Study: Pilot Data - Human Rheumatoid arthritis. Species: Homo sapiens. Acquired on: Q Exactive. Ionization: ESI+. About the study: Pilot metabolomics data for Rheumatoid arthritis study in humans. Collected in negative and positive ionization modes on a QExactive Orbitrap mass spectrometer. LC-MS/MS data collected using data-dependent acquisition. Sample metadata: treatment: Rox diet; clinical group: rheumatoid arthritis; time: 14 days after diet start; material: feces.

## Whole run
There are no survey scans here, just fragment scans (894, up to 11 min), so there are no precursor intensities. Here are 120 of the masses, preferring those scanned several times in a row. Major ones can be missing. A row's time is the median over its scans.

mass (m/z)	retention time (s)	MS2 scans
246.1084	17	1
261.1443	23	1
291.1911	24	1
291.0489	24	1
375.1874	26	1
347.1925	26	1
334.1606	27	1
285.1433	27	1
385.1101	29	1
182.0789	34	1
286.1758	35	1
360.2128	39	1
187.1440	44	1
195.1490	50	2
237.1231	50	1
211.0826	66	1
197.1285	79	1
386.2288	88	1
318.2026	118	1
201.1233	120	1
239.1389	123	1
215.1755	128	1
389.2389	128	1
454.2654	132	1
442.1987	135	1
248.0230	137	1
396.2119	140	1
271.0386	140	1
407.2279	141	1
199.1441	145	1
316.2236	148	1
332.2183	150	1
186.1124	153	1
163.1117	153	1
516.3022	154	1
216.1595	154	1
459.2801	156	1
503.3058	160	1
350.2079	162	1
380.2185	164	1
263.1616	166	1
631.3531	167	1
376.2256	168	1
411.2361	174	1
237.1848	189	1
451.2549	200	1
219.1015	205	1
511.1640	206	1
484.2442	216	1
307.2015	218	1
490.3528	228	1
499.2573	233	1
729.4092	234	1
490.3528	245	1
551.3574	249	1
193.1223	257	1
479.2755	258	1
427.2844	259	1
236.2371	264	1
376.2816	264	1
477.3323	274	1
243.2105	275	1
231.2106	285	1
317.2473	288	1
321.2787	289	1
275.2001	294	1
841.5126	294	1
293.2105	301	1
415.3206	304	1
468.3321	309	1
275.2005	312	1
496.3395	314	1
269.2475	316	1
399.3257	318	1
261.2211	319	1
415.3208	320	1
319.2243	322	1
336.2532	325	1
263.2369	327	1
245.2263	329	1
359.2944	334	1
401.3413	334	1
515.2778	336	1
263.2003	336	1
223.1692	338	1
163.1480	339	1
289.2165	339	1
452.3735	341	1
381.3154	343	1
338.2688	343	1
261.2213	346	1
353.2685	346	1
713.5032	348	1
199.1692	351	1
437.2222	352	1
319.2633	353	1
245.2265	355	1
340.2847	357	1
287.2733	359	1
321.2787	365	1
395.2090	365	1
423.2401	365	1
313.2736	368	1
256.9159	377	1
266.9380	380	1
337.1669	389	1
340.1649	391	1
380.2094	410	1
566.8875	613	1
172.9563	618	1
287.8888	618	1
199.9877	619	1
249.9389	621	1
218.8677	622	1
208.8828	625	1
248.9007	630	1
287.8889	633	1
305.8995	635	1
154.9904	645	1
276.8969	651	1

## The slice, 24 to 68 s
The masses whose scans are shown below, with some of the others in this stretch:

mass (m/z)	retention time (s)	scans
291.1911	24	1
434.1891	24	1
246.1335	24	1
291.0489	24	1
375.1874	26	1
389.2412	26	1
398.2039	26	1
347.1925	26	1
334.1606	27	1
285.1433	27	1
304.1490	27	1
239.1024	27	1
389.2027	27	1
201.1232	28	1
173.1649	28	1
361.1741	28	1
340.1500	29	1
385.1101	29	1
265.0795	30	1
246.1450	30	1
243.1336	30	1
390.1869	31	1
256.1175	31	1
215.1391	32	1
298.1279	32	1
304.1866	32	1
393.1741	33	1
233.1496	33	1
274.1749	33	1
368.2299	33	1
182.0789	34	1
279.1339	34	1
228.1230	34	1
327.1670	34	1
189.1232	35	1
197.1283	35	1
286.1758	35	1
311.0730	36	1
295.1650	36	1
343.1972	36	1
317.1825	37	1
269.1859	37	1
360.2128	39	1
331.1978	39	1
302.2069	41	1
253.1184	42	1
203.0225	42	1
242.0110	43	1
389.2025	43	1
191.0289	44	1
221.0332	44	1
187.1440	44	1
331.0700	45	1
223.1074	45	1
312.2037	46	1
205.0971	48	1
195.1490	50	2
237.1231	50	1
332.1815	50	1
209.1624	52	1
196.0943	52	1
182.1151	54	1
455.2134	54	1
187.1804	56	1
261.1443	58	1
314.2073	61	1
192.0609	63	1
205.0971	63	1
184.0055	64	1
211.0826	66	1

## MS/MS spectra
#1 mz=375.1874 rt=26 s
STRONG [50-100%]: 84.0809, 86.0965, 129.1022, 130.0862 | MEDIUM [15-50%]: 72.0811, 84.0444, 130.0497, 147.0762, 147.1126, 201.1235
[M+H]+ of C15H26N4O7; a weak lead is Asp-Leu-Gln, CC(C)CC(NC(=O)C(N)CC(=O)O)C(=O)NC(CCC(N)=O)C(=O)O or something close to it. Confidence 0.51.
Peaks:
- 201.1235 = C9H17N2O3+ (C6H10N2O4 lost)
- 147.1126 = C6H15N2O2+
- 147.0762 = C5H11N2O3+
- 130.0862 = C6H12NO2+
- 130.0497 = C5H8NO3+
- 129.1022 = C6H13N2O+
- 86.0965 = C5H12N+
- 84.0809 = C5H10N+
- 84.0444 = C4H6NO+
- 72.0811 = C4H10N+

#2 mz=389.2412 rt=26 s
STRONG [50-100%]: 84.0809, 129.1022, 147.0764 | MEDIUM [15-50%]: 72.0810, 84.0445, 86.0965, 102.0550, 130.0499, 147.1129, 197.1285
Fragments with one fitting formula: 147.1129 C6H15N2O2+, 147.0764 C5H11N2O3+, 130.0499 C5H8NO3+, 129.1022 C6H13N2O+, 102.0550 C4H8NO2+, 86.0965 C5H12N+, 84.0809 C5H10N+, 84.0445 C4H6NO+, 72.0810 C4H10N+. Often a marker: 86.0965 (leucine or isoleucine immonium), 84.0809 (lysine or pipecolate immonium), 84.0445 (glutamate or glutamine fragment); isomers are possible. No formula scored well. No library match.

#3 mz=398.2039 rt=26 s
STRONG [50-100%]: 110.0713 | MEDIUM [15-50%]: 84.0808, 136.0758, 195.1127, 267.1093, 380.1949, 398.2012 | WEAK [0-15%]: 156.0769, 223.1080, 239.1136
[M+H]+ of C17H27N5O6; a weak lead is CC(C)CC(NC(=O)C(CCC(=O)O)NC(=O)C(N)Cc1cnc[nH]1)C(=O)O or something close to it. Confidence 0.52. Likely class: Polypeptides.
Peaks:
- 398.2012 = precursor
- 267.1093 = C11H15N4O4+ (C6H13NO2 lost)
- 239.1136 = C10H15N4O3+ (C7H13NO3 lost)
- 223.1080 = C11H15N2O3+ (C6H13N3O3 lost)
- 195.1127 = C10H15N2O2+
- 156.0769 = C6H10N3O2+
- 136.0758 = C8H10NO+
- 110.0713 = C5H8N3+
- 84.0808 = C5H10N+

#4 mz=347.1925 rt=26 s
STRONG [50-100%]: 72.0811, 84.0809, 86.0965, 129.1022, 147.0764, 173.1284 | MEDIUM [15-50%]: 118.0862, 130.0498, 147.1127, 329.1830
C14H27N4O6+; most likely C14H26N4O6 as [M+H]+. No structure assigned. Confidence 0.96. Likely class: Polypeptides.
Peaks:
- 329.1830 = C14H25N4O5+ (H2O lost)
- 173.1284 = C8H17N2O2+ (C6H10N2O4 lost)
- 147.1127 = C6H15N2O2+
- 147.0764 = C5H11N2O3+
- 130.0498 = C5H8NO3+
- 129.1022 = C6H13N2O+
- 118.0862 = C5H12NO2+
- 86.0965 = C5H12N+
- 84.0809 = C5H10N+
- 72.0811 = C4H10N+

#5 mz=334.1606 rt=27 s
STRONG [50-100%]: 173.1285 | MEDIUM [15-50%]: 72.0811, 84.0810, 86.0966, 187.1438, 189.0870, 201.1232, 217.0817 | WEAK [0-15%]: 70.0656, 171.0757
[M+H]+ of C13H23N3O7; a weak lead is Ser-Glu-Val, CC(C)C(NC(=O)C(CCC(=O)O)NC(=O)C(N)CO)C(=O)O or something close to it. Confidence 0.50.
Chance of each structure for C13H23N3O7 [M+H]+:
- Ser-Glu-Val, CC(C)C(NC(=O)C(CCC(=O)O)NC(=O)C(N)CO)C(=O)O: 23%
- Asp-Thr-Val, CC(C)C(NC(=O)C(NC(=O)C(N)CC(=O)O)C(C)O)C(=O)O: 4%
- not listed: 73%
Peaks:
- 217.0817 = C8H13N2O5+ (C5H11NO2 lost)
- 201.1232 = C9H17N2O3+ (C4H7NO4 lost)
- 189.0870 = C7H13N2O4+ (C6H11NO3 lost)
- 187.1438 = C9H19N2O2+ (C4H5NO5 lost)
- 173.1285 = C8H17N2O2+ (C5H7NO5 lost)
- 171.0757 = C7H11N2O3+ (C6H13NO4 lost)
- 86.0966 = C5H12N+
- 84.0810 = C5H10N+
- 72.0811 = C4H10N+
- 70.0656 = C4H8N+

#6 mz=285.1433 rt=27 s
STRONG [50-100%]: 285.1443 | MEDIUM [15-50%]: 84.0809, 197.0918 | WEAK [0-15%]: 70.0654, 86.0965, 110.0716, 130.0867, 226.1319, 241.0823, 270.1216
C13H21N2O5+; most likely C13H20N2O5 as [M+H]+. No structure assigned. Confidence 0.76.
Peaks:
- 285.1443 = precursor
- 270.1216 = C12H18N2O5+•
- 241.0823 = C10H13N2O5+ (C3H8 lost)
- 226.1319 = C11H18N2O3+•
- 197.0918 = C9H13N2O3+ (C4H8O2 lost)
- 130.0867 = C6H12NO2+ (C7H9NO3 lost)
- 86.0965 = C5H12N+ (C8H9NO5 lost)
- 84.0809 = C5H10N+
- 70.0654 = C4H8N+

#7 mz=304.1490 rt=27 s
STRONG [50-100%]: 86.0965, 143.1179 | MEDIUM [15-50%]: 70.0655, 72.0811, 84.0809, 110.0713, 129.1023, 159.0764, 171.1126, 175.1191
C12H22N3O6+; most likely C12H21N3O6 as [M+H]+. No structure assigned. Confidence 0.87.
Peaks:
- 171.1126 = C8H15N2O2+ (C4H7NO4 lost)
- 159.0764 = C6H11N2O3+ (C6H11NO3 lost)
- 143.1179 = C7H15N2O+ (C5H7NO5 lost)
- 129.1023 = C6H13N2O+ (C6H9NO5 lost)
- 110.0713 = C5H8N3+ (C7H14O6 lost)
- 86.0965 = C5H12N+
- 84.0809 = C5H10N+
- 72.0811 = C4H10N+
- 70.0655 = C4H8N+

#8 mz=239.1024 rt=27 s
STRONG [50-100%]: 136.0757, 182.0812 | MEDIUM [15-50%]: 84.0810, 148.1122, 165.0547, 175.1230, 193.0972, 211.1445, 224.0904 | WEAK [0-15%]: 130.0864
Gly-Tyr, NCC(=O)NC(Cc1ccc(O)cc1)C(=O)O or a close isomer (C11H14N2O4, [M+H]+). Confidence 0.95. Likely class: Carboxylic acids and derivatives.
Peaks:
- 193.0972 = C10H13N2O2+ (CH2O2 lost)
- 182.0812 = C9H12NO3+ (C2H3NO lost)
- 165.0547 = C9H9O3+ (C2H6N2O lost)
- 148.1122 = C10H14N+ (CHNO4 lost)
- 136.0757 = C8H10NO+ (C3H5NO3 lost)
- 130.0864 = C6H12NO2+ (C5H3NO2 lost)
- 84.0810 = C5H10N+ (C6H5NO4 lost)

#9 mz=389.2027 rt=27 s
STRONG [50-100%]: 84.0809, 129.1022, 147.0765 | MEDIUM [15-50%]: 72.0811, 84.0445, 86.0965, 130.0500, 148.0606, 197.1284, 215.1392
Tentative composition C16H29N4O7+. Another ion of the same compound would help confirm this. Confidence 0.84.
Peaks:
- 215.1392 = C10H19N2O3+ (C6H10N2O4 lost)
- 197.1284 = C10H17N2O2+ (C6H12N2O5 lost)
- 148.0606 = C5H10NO4+
- 147.0765 = C5H11N2O3+
- 130.0500 = C5H8NO3+
- 129.1022 = C6H13N2O+
- 86.0965 = C5H12N+
- 84.0809 = C5H10N+
- 84.0445 = C4H6NO+
- 72.0811 = C4H10N+

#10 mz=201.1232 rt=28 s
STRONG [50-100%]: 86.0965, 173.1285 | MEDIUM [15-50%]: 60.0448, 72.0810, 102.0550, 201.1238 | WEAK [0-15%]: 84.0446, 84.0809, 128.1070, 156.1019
Ion formula C9H17N2O3+; adduct and structure open. Confidence 1.00. Likely class: Carboxylic acids and derivatives.
Peaks:
- 201.1238 = precursor
- 173.1285 = C8H17N2O2+ (CO lost)
- 156.1019 = C8H14NO2+ (CH3NO lost)
- 128.1070 = C7H14NO+ (C2H3NO2 lost)
- 102.0550 = C4H8NO2+ (C5H9NO lost)
- 86.0965 = C5H12N+ (C4H5NO3 lost)
- 84.0809 = C5H10N+ (C4H7NO3 lost)
- 84.0446 = C4H6NO+ (C5H11NO2 lost)
- 72.0810 = C4H10N+ (C5H7NO3 lost)
- 60.0448 = C2H6NO+ (C7H11NO2 lost)

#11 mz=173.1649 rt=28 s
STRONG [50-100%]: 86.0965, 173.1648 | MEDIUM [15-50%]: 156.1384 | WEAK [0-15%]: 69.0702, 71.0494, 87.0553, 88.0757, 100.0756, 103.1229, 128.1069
C9H21N2O+; most likely C9H20N2O as [M+H]+. No structure assigned. Confidence 0.99. Likely class: Carboximidic acids and derivatives.
Chance of each structure for C9H20N2O [M+H]+:
- N-(5-aminopentyl)butanamide, CCCC(=O)NCCCCCN (in silico): 11%
- N-(5-aminopentyl)-2-methylpropanamide, CC(C)C(=O)NCCCCCN: 5%
- not listed: 84%
Peaks:
- 173.1648 = precursor
- 156.1384 = C9H18NO+ (NH3 lost)
- 103.1229 = C5H15N2+ (C4H6O lost)
- 100.0756 = C5H10NO+ (C4H11N lost)
- 86.0965 = C5H12N+ (C4H9NO lost)
- 71.0494 = C4H7O+ (C5H14N2 lost)

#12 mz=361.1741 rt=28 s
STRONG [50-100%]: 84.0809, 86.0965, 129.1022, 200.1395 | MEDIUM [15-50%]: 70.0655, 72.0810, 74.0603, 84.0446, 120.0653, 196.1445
Fragments with one fitting formula: 129.1022 C6H13N2O+, 120.0653 C4H10NO3+, 86.0965 C5H12N+, 84.0809 C5H10N+, 84.0446 C4H6NO+, 74.0603 C3H8NO+, 72.0810 C4H10N+, 70.0655 C4H8N+. Often a marker: 86.0965 (leucine or isoleucine immonium), 84.0809 (lysine or pipecolate immonium), 84.0446 (glutamate or glutamine fragment); isomers are possible. Candidate ion formulas, none certain: C15H21N8O3+ 0.17. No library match.

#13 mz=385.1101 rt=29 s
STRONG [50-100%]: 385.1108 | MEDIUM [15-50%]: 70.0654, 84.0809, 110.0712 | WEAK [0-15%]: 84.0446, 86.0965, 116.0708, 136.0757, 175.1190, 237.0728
Fragments with one fitting formula: 136.0757 C8H10NO+, 116.0708 C5H10NO2+, 110.0712 C5H8N3+, 86.0965 C5H12N+, 84.0809 C5H10N+, 84.0446 C4H6NO+, 70.0654 C4H8N+. Often a marker: 136.0757 (tyrosine immonium), 110.0712 (histidine immonium), 86.0965 (leucine or isoleucine immonium); isomers are possible. Candidate ion formulas, none certain: C13H17N6O8+ 0.34. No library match.

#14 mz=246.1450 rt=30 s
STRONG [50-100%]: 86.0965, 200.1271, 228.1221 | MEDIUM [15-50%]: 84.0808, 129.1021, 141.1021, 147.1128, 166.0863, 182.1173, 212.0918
C10H20N3O4+; most likely C10H19N3O4 as [M+H]+. No structure assigned. Confidence 0.98. Likely class: Carboxylic acids and derivatives.
Peaks:
- 166.0863 = C9H12NO2+
- 147.1128 = C6H15N2O2+ (C4H5NO2 lost)
- 141.1021 = C7H13N2O+ (C3H7NO3 lost)
- 129.1021 = C6H13N2O+ (C4H7NO3 lost)
- 86.0965 = C5H12N+ (C5H8N2O4 lost)
- 84.0808 = C5H10N+ (C5H10N2O4 lost)

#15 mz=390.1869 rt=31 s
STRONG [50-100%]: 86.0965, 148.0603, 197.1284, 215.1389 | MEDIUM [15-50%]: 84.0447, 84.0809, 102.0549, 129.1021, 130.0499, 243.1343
[M+H]+ of C16H27N3O8; a weak lead is Leu-Glu-Glu, CC(C)CC(N)C(=O)NC(CCC(=O)O)C(=O)NC(CCC(=O)O)C(=O)O or something close to it. Confidence 0.52. Likely class: Polypeptides.
Chance of each structure for C16H27N3O8 [M+H]+:
- Leu-Glu-Glu, CC(C)CC(N)C(=O)NC(CCC(=O)O)C(=O)NC(CCC(=O)O)C(=O)O: 40%
- Ile-Glu-Glu, CCC(C)C(N)C(=O)NC(CCC(=O)O)C(=O)NC(CCC(=O)O)C(=O)O: 6%
- not listed: 54%
Peaks:
- 243.1343 = C11H19N2O4+ (C5H9NO4 lost)
- 215.1389 = C10H19N2O3+ (C6H9NO5 lost)
- 197.1284 = C10H17N2O2+ (C6H11NO6 lost)
- 148.0603 = C5H10NO4+
- 130.0499 = C5H8NO3+
- 129.1021 = C6H13N2O+
- 102.0549 = C4H8NO2+
- 86.0965 = C5H12N+
- 84.0809 = C5H10N+
- 84.0447 = C4H6NO+

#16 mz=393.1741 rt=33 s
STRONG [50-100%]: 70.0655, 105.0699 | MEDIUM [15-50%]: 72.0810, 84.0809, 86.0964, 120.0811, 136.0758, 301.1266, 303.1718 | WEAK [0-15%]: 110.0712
Fragments with one fitting formula: 136.0758 C8H10NO+, 120.0811 C8H10N+, 110.0712 C5H8N3+, 105.0699 C8H9+, 86.0964 C5H12N+, 84.0809 C5H10N+, 72.0810 C4H10N+, 70.0655 C4H8N+. Often a marker: 136.0758 (tyrosine immonium), 120.0811 (phenylalanine immonium), 86.0964 (leucine or isoleucine immonium); isomers are possible. No formula scored well. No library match.

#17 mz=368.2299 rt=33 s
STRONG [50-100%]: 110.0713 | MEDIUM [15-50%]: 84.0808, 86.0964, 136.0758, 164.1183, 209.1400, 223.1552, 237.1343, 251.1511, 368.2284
C17H30N5O4+; most likely C17H29N5O4 as [M+H]+. No structure assigned. Confidence 0.98.
Chance of each structure for C17H29N5O4 [M+H]+:
- CCC(C)C(NC(=O)C(NC(=O)C(N)Cc1cnc[nH]1)C(C)C)C(=O)O: 17%
- CC(C)CC(NC(=O)C(NC(=O)C(N)Cc1cnc[nH]1)C(C)C)C(=O)O: 6%
- not listed: 77%
Peaks:
- 368.2284 = precursor
- 251.1511 = C12H19N4O2+ (C5H11NO2 lost)
- 237.1343 = C11H17N4O2+ (C6H13NO2 lost)
- 223.1552 = C11H19N4O+ (C6H11NO3 lost)
- 209.1400 = C10H17N4O+ (C7H13NO3 lost)
- 164.1183 = C9H14N3+
- 136.0758 = C8H10NO+
- 110.0713 = C5H8N3+
- 86.0964 = C5H12N+
- 84.0808 = C5H10N+

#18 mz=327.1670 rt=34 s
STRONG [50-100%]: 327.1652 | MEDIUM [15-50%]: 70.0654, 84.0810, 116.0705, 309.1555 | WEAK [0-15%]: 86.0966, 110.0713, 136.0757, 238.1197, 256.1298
C14H23N4O5+; most likely C14H22N4O5 as [M+H]+. No structure assigned. Confidence 0.76.
Peaks:
- 327.1652 = precursor
- 309.1555 = C14H21N4O4+ (H2O lost)
- 256.1298 = C11H18N3O4+ (C3H5NO lost)
- 136.0757 = C8H10NO+ (C6H13N3O4 lost)
- 116.0705 = C5H10NO2+
- 110.0713 = C5H8N3+
- 86.0966 = C5H12N+
- 84.0810 = C5H10N+
- 70.0654 = C4H8N+

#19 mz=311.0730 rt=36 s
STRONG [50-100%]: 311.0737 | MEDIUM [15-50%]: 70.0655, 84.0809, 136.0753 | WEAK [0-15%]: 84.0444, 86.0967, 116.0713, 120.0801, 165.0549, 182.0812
Fragments with one fitting formula: 136.0753 C8H10NO+, 86.0967 C5H12N+, 84.0809 C5H10N+, 84.0444 C4H6NO+, 70.0655 C4H8N+. Often a marker: 136.0753 (tyrosine immonium), 86.0967 (leucine or isoleucine immonium), 84.0809 (lysine or pipecolate immonium); isomers are possible. Candidate ion formulas, none certain: C10H19N2O5S2+ 0.17. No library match.

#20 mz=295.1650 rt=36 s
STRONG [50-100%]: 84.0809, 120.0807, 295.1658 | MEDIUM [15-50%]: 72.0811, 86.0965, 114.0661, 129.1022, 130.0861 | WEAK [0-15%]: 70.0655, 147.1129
C15H23N2O4+; most likely C15H22N2O4 as [M+H]+. No structure assigned. Confidence 0.78. Likely class: Carboxylic acids and derivatives.
Chance of each structure for C15H22N2O4 [M+H]+:
- NCCCCC(NC(Cc1ccccc1)C(=O)O)C(=O)O: 10%
- 2-(6-aminohexanoylamino)-3-(4-hydroxyphenyl)propanoic acid, NCCCCCC(=O)NC(Cc1ccc(O)cc1)C(=O)O: 8%
- NCCCCC(NC(=O)CCc1ccc(O)cc1)C(=O)O (in silico): 3%
- not listed: 79%
Peaks:
- 295.1658 = precursor
- 147.1129 = C6H15N2O2+ (C9H8O2 lost)
- 130.0861 = C6H12NO2+ (C9H11NO2 lost)
- 129.1022 = C6H13N2O+ (C9H10O3 lost)
- 120.0807 = C8H10N+ (C7H13NO4 lost)
- 86.0965 = C5H12N+
- 84.0809 = C5H10N+
- 72.0811 = C4H10N+
- 70.0655 = C4H8N+

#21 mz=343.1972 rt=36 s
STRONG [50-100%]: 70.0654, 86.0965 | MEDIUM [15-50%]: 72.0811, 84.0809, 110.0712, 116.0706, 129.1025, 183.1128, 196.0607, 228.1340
[M+H]+ of C15H26N4O5; a weak lead is Leu-Asn-Pro, CC(C)CC(N)C(=O)NC(CC(N)=O)C(=O)N1CCCC1C(=O)O or something close to it. Confidence 0.51.
Chance of each structure for C15H26N4O5 [M+H]+:
- Leu-Asn-Pro, CC(C)CC(N)C(=O)NC(CC(N)=O)C(=O)N1CCCC1C(=O)O: 12%
- Ile-Asn-Pro, CCC(C)C(N)C(=O)NC(CC(N)=O)C(=O)N1CCCC1C(=O)O: 6%
- not listed: 82%
Peaks:
- 228.1340 = C10H18N3O3+ (C5H9NO2 lost)
- 196.0607 = C9H10NO4+ (C6H17N3O lost)
- 183.1128 = C9H15N2O2+ (C6H12N2O3 lost)
- 129.1025 = C6H13N2O+
- 116.0706 = C5H10NO2+
- 110.0712 = C5H8N3+
- 86.0965 = C5H12N+
- 84.0809 = C5H10N+
- 72.0811 = C4H10N+
- 70.0654 = C4H8N+

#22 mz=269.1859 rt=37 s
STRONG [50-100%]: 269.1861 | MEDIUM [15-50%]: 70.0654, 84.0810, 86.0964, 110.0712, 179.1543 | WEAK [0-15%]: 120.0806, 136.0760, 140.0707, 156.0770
Tentative composition C14H25N2O3+. Confidence 0.53.
Peaks:
- 269.1861 = precursor
- 179.1543 = C11H19N2+ (C3H6O3 lost)
- 140.0707 = C7H10NO2+ (C7H15NO lost)
- 136.0760 = C8H10NO+ (C6H15NO2 lost)
- 120.0806 = C8H10N+ (C6H15NO3 lost)
- 86.0964 = C5H12N+ (C9H13NO3 lost)
- 84.0810 = C5H10N+ (C9H15NO3 lost)
- 70.0654 = C4H8N+ (C10H17NO3 lost)

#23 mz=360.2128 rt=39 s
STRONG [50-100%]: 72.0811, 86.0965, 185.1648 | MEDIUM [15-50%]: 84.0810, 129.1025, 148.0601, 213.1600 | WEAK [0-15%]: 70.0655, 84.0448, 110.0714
C16H30N3O6+; most likely C16H29N3O6 as [M+H]+. No structure assigned. Confidence 0.96. Likely class: Polypeptides.
Chance of each structure for C16H29N3O6 [M+H]+:
- Leu-Val-Glu, CC(C)CC(N)C(=O)NC(C(=O)NC(CCC(=O)O)C(=O)O)C(C)C: 18%
- Ile-Val-Glu, CCC(C)C(N)C(=O)NC(C(=O)NC(CCC(=O)O)C(=O)O)C(C)C: 9%
- Val-Leu-Glu, CC(C)CC(NC(=O)C(N)C(C)C)C(=O)NC(CCC(=O)O)C(=O)O: 4%
- not listed: 69%
Peaks:
- 213.1600 = C11H21N2O2+ (C5H9NO4 lost)
- 185.1648 = C10H21N2O+ (C6H9NO5 lost)
- 148.0601 = C5H10NO4+
- 129.1025 = C6H13N2O+
- 110.0714 = C5H8N3+
- 86.0965 = C5H12N+
- 84.0810 = C5H10N+
- 84.0448 = C4H6NO+
- 72.0811 = C4H10N+
- 70.0655 = C4H8N+

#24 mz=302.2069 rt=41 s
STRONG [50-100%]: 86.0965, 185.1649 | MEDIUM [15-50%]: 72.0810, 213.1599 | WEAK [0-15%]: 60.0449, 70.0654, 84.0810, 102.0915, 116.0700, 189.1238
[M+H]+ of C14H27N3O4; a weak lead is Ile-Val-Ala, CCC(C)C(N)C(=O)NC(C(=O)NC(C)C(=O)O)C(C)C or something close to it. Confidence 0.51.
Chance of each structure for C14H27N3O4 [M+H]+:
- Ile-Val-Ala, CCC(C)C(N)C(=O)NC(C(=O)NC(C)C(=O)O)C(C)C: 24%
- Val-Ile-Ala, CCC(C)C(NC(=O)C(N)C(C)C)C(=O)NC(C)C(=O)O: 4%
- Leu-Val-Ala, CC(C)CC(N)C(=O)NC(C(=O)NC(C)C(=O)O)C(C)C: 3%
- not listed: 69%
Peaks:
- 213.1599 = C11H21N2O2+ (C3H7NO2 lost)
- 189.1238 = C8H17N2O3+ (C6H11NO lost)
- 185.1649 = C10H21N2O+ (C4H7NO3 lost)
- 116.0700 = C5H10NO2+ (C9H18N2O2 lost)
- 102.0915 = C5H12NO+
- 86.0965 = C5H12N+
- 84.0810 = C5H10N+
- 72.0810 = C4H10N+
- 70.0654 = C4H8N+
- 60.0449 = C2H6NO+

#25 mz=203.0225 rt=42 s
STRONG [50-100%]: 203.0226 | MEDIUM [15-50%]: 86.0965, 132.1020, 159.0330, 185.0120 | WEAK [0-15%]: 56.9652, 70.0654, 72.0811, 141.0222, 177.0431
Likely calcium adduct ion: CaC6H11O5+. Confidence 0.80.

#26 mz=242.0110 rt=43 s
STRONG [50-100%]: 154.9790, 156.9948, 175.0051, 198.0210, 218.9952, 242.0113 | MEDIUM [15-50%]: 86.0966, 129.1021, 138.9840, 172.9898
Likely iron adduct ion: FeC8H12NO4+. Confidence 0.77.

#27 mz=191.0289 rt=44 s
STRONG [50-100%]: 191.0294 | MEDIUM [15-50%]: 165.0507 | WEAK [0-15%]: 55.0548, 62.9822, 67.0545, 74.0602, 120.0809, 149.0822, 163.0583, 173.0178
Neutral losses: H2O to 173.0178. No formula scored well. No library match.

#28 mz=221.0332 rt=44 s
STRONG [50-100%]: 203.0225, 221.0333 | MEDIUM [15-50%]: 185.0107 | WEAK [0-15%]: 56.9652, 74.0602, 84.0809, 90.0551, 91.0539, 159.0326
Reads as metal adduct ion. Confidence 0.81.

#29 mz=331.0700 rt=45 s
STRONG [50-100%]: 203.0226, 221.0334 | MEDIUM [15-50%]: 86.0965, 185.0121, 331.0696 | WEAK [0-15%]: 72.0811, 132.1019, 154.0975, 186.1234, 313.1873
Neutral losses: C6H10O4 to 185.0121. Fragments with one fitting formula: 154.0975 C7H12N3O+, 86.0965 C5H12N+, 72.0811 C4H10N+. Often a marker: 86.0965 (leucine or isoleucine immonium); isomers are possible. No formula scored well. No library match.

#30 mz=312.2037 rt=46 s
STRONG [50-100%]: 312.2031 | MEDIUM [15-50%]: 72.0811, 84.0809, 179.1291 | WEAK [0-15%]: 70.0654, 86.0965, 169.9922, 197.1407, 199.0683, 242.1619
Fragments with one fitting formula: 86.0965 C5H12N+, 84.0809 C5H10N+, 72.0811 C4H10N+, 70.0654 C4H8N+. Often a marker: 86.0965 (leucine or isoleucine immonium), 84.0809 (lysine or pipecolate immonium), 70.0654 (proline immonium); isomers are possible. No formula scored well. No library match.

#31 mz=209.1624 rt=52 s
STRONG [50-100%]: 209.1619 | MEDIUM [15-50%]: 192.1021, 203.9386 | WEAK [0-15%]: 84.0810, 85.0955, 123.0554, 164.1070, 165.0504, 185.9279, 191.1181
Ion formula C10H22N2NaO+; adduct and structure open. Another ion of the same compound would help confirm this.

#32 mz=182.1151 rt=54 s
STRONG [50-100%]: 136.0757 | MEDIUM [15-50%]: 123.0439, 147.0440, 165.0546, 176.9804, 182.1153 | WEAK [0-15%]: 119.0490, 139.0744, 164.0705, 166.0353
Tentative composition C8H17NNaO2+. Much of the strong signal is not assigned to this ion.

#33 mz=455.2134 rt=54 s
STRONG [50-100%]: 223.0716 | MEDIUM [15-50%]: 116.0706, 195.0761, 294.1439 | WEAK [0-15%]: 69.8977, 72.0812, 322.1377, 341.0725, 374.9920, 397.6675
Fragments with one fitting formula: 116.0706 C5H10NO2+, 72.0812 C4H10N+. Candidate ion formulas, none certain: C20H31N4O8+ 0.20. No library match.

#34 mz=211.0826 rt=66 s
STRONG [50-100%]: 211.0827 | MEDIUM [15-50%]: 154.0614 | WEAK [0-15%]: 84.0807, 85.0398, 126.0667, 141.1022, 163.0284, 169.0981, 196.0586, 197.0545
[M+H]+ of C8H10N4O3, probably 1,3,7-trimethyluric acid, Cn1c(=O)c2c(nc(O)n2C)n(C)c1=O. Confidence 0.71. Likely class: Imidazopyrimidines.
Chance of each structure for C8H10N4O3 [M+H]+:
- 1,3,7-trimethyluric acid, Cn1c(=O)c2c(nc(O)n2C)n(C)c1=O: 71%
- 1,3,9-trimethyluric acid, Cn1c(=O)c2[nH]c(=O)n(C)c2n(C)c1=O: 6%
- 1,7,9-trimethyl-3H-purine-2,6,8-trione, Cn1c(=O)[nH]c2c(c1=O)n(C)c(=O)n2C: 6%
- not listed: 17%
Peaks:
- 211.0827 = precursor
- 196.0586 = C7H8N4O3+•
- 154.0614 = C6H8N3O2+ (C2H3NO lost)
- 126.0667 = C5H8N3O+ (C3H3NO2 lost)
- 85.0398 = C3H5N2O+ (C5H6N2O2 lost)
- 84.0807 = C5H10N+ (C3HN3O3 lost)

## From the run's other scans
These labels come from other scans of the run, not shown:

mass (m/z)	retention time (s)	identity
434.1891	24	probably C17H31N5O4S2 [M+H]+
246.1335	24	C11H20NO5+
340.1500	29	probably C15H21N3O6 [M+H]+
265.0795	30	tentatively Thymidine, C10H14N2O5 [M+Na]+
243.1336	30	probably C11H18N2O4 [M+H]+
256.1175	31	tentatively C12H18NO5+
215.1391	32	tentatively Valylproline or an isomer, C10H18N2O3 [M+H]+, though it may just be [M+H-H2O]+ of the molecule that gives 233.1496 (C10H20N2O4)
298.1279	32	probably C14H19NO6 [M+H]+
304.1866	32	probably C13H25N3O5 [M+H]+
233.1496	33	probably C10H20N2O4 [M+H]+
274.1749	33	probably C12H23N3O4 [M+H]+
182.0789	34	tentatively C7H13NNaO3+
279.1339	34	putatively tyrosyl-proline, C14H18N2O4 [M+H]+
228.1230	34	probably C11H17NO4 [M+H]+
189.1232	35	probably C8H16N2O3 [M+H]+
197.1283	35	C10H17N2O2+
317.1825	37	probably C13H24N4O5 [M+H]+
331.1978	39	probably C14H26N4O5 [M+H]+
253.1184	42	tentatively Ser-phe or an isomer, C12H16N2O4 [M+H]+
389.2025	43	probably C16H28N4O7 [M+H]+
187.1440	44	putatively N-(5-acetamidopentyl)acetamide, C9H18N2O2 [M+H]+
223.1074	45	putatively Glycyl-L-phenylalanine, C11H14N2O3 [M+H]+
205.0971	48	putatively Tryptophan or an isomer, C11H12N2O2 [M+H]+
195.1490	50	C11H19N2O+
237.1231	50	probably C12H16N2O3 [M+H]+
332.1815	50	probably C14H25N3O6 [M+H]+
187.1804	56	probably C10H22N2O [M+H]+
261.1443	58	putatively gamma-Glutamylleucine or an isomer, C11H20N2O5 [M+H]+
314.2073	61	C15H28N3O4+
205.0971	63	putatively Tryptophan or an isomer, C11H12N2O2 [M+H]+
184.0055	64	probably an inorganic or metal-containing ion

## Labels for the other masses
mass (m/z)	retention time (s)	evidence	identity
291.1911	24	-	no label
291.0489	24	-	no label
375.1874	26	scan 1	tentatively Asp-Leu-Gln or an isomer, C15H26N4O7 [M+H]+
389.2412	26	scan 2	no label
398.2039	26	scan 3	tentatively CC(C)CC(NC(=O)C(CCC(=O)O)NC(=O)C(N)Cc1cnc[nH]1)C(=O)O or an isomer, C17H27N5O6 [M+H]+
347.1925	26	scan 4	probably C14H26N4O6 [M+H]+
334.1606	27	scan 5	tentatively Ser-Glu-Val or an isomer, C13H23N3O7 [M+H]+
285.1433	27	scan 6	probably C13H20N2O5 [M+H]+
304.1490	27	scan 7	probably C12H21N3O6 [M+H]+
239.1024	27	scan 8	Gly-Tyr or an isomer, C11H14N2O4 [M+H]+
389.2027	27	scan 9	tentatively C16H29N4O7+
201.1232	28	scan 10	C9H17N2O3+
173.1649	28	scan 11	probably C9H20N2O [M+H]+
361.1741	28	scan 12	no label
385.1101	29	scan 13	no label
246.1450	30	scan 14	probably C10H19N3O4 [M+H]+
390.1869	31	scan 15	tentatively Leu-Glu-Glu or an isomer, C16H27N3O8 [M+H]+
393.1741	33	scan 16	no label
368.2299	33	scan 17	probably C17H29N5O4 [M+H]+
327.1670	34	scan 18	probably C14H22N4O5 [M+H]+
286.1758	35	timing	probably [M+H-H2O]+ of the molecule that gives 304.1866 (C13H25N3O5)
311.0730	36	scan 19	no label
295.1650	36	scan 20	probably C15H22N2O4 [M+H]+
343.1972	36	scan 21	tentatively Leu-Asn-Pro or an isomer, C15H26N4O5 [M+H]+
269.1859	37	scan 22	tentatively C14H25N2O3+
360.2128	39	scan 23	probably C16H29N3O6 [M+H]+
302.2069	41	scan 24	tentatively Ile-Val-Ala or an isomer, C14H27N3O4 [M+H]+
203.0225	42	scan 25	probably a calcium adduct ion
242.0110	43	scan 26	probably an iron adduct ion
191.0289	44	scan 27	no label
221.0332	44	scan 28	probably a metal adduct ion
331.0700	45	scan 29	no label
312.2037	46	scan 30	no label
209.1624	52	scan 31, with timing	probably [M+Na]+ of the molecule that gives 187.1804 (C10H22N2O)
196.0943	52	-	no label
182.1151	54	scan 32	tentatively C8H17NNaO2+ (the spectrum may be mixed)
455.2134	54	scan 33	no label
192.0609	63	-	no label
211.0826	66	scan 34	likely 1,3,7-trimethyluric acid, C8H10N4O3 [M+H]+

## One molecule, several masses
- At 32 s, 2 masses probably come from one molecule, C13H25N3O5: 304.1866 [M+H]+ and 286.1758 [M+H-H2O]+.
- At 56 s, 2 masses probably come from one molecule, C10H22N2O: 187.1804 [M+H]+ and 209.1624 [M+Na]+.